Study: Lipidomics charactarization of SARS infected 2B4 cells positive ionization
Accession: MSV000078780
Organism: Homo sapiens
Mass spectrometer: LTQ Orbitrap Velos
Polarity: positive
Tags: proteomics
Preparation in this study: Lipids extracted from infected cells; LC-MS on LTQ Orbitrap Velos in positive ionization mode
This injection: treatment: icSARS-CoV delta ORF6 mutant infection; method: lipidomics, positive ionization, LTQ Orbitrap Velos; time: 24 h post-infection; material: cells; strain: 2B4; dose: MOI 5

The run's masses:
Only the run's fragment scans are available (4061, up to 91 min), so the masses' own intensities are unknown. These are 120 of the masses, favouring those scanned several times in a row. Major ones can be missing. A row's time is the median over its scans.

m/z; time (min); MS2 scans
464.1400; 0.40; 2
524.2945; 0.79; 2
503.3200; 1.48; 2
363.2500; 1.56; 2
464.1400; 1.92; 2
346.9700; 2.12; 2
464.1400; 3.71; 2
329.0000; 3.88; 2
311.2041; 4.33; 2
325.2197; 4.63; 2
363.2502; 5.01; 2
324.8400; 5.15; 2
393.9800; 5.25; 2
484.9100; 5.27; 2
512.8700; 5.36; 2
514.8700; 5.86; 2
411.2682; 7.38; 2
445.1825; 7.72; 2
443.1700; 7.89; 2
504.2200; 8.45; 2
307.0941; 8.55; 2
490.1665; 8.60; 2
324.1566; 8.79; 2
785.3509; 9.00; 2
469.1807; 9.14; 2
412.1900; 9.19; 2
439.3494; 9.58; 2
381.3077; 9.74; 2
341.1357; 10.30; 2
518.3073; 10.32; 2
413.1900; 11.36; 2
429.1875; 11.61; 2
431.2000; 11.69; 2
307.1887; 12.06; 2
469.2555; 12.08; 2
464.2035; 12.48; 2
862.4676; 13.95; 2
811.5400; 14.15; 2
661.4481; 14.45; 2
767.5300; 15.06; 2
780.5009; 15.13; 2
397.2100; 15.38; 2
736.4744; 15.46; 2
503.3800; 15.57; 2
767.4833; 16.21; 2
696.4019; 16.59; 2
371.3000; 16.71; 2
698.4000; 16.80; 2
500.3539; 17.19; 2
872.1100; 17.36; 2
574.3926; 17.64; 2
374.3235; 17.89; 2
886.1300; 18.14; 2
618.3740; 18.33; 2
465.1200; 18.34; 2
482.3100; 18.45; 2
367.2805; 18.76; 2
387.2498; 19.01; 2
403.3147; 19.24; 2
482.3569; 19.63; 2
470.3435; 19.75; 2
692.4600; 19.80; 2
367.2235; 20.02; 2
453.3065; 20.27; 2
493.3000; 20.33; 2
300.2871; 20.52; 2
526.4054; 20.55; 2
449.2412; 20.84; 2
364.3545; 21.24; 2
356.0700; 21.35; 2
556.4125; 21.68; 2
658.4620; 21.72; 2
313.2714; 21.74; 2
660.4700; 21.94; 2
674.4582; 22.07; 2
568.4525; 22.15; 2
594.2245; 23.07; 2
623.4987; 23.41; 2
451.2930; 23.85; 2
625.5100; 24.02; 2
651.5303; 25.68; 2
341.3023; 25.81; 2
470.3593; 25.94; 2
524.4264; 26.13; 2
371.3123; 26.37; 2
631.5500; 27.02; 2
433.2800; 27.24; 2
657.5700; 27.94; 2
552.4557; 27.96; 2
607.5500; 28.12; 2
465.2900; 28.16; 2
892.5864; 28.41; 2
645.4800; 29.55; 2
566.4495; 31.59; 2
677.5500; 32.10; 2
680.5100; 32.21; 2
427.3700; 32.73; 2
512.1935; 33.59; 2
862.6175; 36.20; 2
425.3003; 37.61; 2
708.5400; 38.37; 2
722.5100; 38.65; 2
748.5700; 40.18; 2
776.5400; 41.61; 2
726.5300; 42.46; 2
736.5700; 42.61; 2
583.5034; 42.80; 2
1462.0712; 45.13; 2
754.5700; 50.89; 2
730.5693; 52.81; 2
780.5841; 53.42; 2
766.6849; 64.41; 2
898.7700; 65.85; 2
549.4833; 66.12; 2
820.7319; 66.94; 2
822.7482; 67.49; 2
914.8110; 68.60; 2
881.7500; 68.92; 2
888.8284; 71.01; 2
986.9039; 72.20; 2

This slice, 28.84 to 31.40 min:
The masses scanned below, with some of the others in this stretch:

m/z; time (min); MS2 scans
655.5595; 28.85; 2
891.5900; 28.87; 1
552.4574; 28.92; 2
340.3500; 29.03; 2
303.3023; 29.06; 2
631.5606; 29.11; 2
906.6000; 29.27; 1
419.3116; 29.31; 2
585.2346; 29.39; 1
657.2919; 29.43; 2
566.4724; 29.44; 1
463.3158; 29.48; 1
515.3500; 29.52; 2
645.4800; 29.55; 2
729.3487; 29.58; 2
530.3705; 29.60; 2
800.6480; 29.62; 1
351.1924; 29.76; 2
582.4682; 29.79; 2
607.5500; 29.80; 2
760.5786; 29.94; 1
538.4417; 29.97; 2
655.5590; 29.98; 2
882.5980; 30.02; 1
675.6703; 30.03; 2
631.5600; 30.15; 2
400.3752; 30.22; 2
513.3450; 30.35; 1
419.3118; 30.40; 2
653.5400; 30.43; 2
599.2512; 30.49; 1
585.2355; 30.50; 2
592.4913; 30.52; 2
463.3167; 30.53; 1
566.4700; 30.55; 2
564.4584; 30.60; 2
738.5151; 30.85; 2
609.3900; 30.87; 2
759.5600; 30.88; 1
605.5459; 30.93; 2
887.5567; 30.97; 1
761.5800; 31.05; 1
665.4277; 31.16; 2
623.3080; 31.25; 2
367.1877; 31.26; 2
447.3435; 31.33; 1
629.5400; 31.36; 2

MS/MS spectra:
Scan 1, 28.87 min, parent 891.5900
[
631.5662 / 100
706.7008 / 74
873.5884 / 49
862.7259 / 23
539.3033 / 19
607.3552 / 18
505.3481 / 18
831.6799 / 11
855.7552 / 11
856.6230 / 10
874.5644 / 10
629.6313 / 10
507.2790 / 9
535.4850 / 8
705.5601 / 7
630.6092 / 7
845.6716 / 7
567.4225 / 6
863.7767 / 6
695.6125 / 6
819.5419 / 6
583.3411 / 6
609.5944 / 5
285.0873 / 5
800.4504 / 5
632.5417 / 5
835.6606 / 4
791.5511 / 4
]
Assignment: Tentative composition C47H88O13P+.

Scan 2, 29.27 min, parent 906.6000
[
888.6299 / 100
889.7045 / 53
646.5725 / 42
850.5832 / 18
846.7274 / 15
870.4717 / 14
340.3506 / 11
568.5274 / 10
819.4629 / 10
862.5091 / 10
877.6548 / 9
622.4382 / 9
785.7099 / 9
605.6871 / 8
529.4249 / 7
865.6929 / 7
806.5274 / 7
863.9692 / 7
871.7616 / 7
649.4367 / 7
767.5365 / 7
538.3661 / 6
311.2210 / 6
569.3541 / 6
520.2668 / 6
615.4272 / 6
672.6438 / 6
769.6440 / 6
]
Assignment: Tentative composition C47H89NO13P+. Much of the strong signal is not assigned to this ion.

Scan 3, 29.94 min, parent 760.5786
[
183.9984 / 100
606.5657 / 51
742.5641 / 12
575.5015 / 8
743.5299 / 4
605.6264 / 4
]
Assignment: Tentatively the lipid PC 34:1 (C42H82NO8P, [M+H]+). A better scan would help confirm this. Confidence 0.60.
Annotated peaks: m/z 183.9984 C3H7NO6P+

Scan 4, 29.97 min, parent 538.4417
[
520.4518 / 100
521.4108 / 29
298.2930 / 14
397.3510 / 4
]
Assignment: Tentative composition C32H60NO5+. A better scan would help confirm this.

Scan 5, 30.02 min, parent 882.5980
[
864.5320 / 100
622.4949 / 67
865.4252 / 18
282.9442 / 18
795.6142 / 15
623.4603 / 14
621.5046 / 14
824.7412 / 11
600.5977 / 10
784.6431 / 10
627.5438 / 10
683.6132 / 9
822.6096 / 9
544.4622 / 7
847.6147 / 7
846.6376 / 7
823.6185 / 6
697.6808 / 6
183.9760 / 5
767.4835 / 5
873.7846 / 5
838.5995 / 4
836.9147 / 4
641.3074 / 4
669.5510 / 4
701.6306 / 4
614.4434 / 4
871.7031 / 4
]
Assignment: Tentative composition C45H89NO13P+. Another ion of the same compound would help confirm this.

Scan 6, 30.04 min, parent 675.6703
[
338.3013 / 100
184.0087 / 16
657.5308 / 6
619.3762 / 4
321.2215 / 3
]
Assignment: Tentative composition C44H87N2O2+. A better scan would help confirm this. Much of the strong signal is not assigned to this ion.

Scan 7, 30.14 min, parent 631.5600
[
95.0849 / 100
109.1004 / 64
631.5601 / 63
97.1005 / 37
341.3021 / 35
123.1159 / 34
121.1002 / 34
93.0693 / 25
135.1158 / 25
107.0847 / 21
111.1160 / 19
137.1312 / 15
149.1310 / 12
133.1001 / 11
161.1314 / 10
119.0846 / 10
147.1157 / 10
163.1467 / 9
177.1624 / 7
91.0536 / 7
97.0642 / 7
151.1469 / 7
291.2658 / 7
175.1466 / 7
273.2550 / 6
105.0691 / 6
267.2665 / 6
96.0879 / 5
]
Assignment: C41H75O4+; most likely C41H76O5 as [M+H-H2O]+. No structure assigned. Confidence 0.90. Class: Glycerolipids.
Annotated peaks: m/z 91.0536 C7H7+; m/z 93.0693 C7H9+; m/z 95.0849 C7H11+; m/z 97.0642 C6H9O+; m/z 97.1005 C7H13+; m/z 105.0691 C8H9+; m/z 107.0847 C8H11+; m/z 109.1004 C8H13+; m/z 111.1160 C8H15+; m/z 119.0846 C9H11+; m/z 121.1002 C9H13+; m/z 123.1159 C9H15+; m/z 133.1001 C10H13+; m/z 135.1158 C10H15+; m/z 137.1312 C10H17+; m/z 147.1157 C11H15+; m/z 149.1310 C11H17+; m/z 151.1469 C11H19+; m/z 161.1314 C12H17+; m/z 163.1467 C12H19+; m/z 175.1466 C13H19+; m/z 177.1624 C13H21+; m/z 267.2665 C18H35O+; m/z 273.2550 C20H33+; m/z 291.2658 C20H35O+; m/z 341.3021 C21H41O3+; m/z 631.5601 C41H75O4+ precursor

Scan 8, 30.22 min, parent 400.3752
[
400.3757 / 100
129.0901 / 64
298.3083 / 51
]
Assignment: Tentative composition C24H50NO3+. Confidence 0.74.
Annotated peaks: m/z 129.0901 C7H13O2+; m/z 298.3083 C19H40NO+ (C5H10O2 lost); m/z 400.3757 C24H50NO3+ precursor

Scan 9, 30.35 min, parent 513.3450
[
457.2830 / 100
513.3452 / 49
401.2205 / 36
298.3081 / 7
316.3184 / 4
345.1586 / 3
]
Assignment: Tentative composition C32H50O3P+. Confidence 0.72.
Annotated peaks: m/z 401.2205 C24H34O3P+ (C8H16 lost); m/z 457.2830 C28H42O3P+ (C4H8 lost); m/z 513.3452 C32H50O3P+ precursor
Chance of each structure for C32H49O3P [M+H]+: CC(C)COp1oc2c(C(C)(C)C)cc(C(C)(C)C)cc2c2cc(C(C)(C)C)cc(C(C)(C)C)c2o1 0.12; CCCCOp1oc2c(C(C)(C)C)cc(C(C)(C)C)cc2c2cc(C(C)(C)C)cc(C(C)(C)C)c2o1 (in silico) 0.08; CC(C)COp1oc2c(CC(C)C)cc(CC(C)C)cc2c2cc(CC(C)C)cc(CC(C)C)c2o1 0.04; not listed 0.76

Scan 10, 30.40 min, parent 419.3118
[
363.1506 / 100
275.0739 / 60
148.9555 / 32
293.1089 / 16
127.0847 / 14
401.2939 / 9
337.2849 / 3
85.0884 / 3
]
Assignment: Tentative composition C26H43O4+. A better scan would help confirm this. Much of the strong signal is not assigned to this ion.

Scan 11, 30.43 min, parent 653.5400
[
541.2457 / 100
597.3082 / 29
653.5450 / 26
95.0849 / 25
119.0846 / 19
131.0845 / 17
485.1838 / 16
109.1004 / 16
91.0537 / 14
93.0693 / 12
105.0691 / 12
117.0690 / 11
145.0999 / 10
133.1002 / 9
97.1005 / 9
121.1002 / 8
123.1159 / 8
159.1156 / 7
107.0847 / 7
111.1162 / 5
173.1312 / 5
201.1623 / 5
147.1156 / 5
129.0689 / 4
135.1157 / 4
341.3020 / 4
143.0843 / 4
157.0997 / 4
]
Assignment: Fragments with one fitting formula: 159.1156 C12H15+, 145.0999 C11H13+, 133.1002 C10H13+, 131.0845 C10H11+, 123.1159 C9H15+, 121.1002 C9H13+, 119.0846 C9H11+, 117.0690 C9H9+, 109.1004 C8H13+, 107.0847 C8H11+, 105.0691 C8H9+, 97.1005 C7H13+, 95.0849 C7H11+, 93.0693 C7H9+, 91.0537 C7H7+.

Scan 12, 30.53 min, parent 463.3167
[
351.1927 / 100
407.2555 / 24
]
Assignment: Losses from the precursor: C4H8 to 407.2555. Formula candidates: C31H43O3+ 0.82; C23H47N2O5S+ 0.14. Under C31H43O3+: assigned ions: 407.2555 C27H35O3+, 351.1927 C23H27O3+.

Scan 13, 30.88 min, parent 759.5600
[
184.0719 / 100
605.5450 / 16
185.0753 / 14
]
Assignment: Formula candidates: C41H80N2O8P+ 0.46.

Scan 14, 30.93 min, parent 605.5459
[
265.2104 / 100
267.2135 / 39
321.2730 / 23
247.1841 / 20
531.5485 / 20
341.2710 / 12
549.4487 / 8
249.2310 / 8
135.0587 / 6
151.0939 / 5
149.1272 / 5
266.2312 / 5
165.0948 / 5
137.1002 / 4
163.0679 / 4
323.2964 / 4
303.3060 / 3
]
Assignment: Tentative composition C39H73O4+.

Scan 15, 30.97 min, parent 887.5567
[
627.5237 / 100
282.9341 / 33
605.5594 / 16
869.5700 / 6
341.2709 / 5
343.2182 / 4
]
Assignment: Ion formula C45H85NaO13P+; adduct and structure open. A better scan would help confirm this.

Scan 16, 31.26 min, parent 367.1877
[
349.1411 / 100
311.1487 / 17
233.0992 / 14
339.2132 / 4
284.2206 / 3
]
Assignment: Ion formula C23H27O4+; adduct and structure open. A better scan would help confirm this. Much of the strong signal is not assigned to this ion.

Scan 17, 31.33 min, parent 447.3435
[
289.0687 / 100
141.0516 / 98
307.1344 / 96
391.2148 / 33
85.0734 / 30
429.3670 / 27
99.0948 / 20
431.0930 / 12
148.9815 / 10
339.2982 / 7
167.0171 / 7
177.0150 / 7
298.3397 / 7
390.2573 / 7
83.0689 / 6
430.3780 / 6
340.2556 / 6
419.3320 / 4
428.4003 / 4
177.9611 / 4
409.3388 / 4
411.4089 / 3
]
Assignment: Tentative composition C28H47O4+. A better scan would help confirm this. Much of the strong signal is not assigned to this ion.

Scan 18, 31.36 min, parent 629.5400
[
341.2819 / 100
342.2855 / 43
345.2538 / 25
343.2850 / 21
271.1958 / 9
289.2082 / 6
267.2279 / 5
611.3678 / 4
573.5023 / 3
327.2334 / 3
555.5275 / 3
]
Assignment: Formula candidates: C36H73N2O6+ 0.09.

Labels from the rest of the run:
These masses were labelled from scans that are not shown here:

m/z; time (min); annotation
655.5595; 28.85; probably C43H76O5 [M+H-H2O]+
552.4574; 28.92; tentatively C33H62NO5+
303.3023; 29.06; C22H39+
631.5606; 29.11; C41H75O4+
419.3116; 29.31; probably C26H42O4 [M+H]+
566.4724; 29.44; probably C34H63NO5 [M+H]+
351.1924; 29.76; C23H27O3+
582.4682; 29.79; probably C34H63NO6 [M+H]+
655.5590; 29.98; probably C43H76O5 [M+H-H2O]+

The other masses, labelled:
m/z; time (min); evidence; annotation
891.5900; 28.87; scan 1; tentatively C47H88O13P+
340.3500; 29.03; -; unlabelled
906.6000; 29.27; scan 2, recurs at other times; tentatively C47H89NO13P+ (the spectrum may be mixed) (perhaps background, or a peak's tail)
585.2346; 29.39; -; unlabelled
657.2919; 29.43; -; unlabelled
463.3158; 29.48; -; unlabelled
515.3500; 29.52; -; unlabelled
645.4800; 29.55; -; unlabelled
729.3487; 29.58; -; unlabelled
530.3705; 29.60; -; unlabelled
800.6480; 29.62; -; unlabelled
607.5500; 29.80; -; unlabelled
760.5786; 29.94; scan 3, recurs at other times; tentatively PC 34:1, C42H82NO8P [M+H]+ (perhaps background, or a peak's tail)
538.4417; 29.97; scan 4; tentatively C32H60NO5+
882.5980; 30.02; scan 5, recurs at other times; tentatively C45H89NO13P+ (perhaps background, or a peak's tail)
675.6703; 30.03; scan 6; tentatively C44H87N2O2+ (the spectrum may be mixed)
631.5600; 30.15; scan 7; probably C41H76O5 [M+H-H2O]+
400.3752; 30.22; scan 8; tentatively C24H50NO3+
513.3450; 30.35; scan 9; tentatively C32H50O3P+
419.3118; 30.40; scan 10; tentatively C26H43O4+ (the spectrum may be mixed)
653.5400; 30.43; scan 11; unlabelled
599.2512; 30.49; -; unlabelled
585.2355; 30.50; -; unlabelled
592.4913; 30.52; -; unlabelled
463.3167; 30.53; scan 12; unlabelled
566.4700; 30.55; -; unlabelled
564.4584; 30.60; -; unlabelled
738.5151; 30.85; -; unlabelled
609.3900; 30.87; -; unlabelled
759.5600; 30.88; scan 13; unlabelled
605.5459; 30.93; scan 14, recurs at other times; tentatively C39H73O4+ (perhaps background, or a peak's tail)
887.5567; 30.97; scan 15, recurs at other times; probably C45H85NaO13P+ (perhaps background, or a peak's tail)
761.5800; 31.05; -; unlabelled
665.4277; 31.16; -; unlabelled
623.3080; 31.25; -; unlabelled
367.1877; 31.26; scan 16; probably C23H27O4+ (the spectrum may be mixed)
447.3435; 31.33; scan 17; tentatively C28H47O4+ (the spectrum may be mixed)
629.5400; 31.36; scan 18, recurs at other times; unlabelled (perhaps background, or a peak's tail)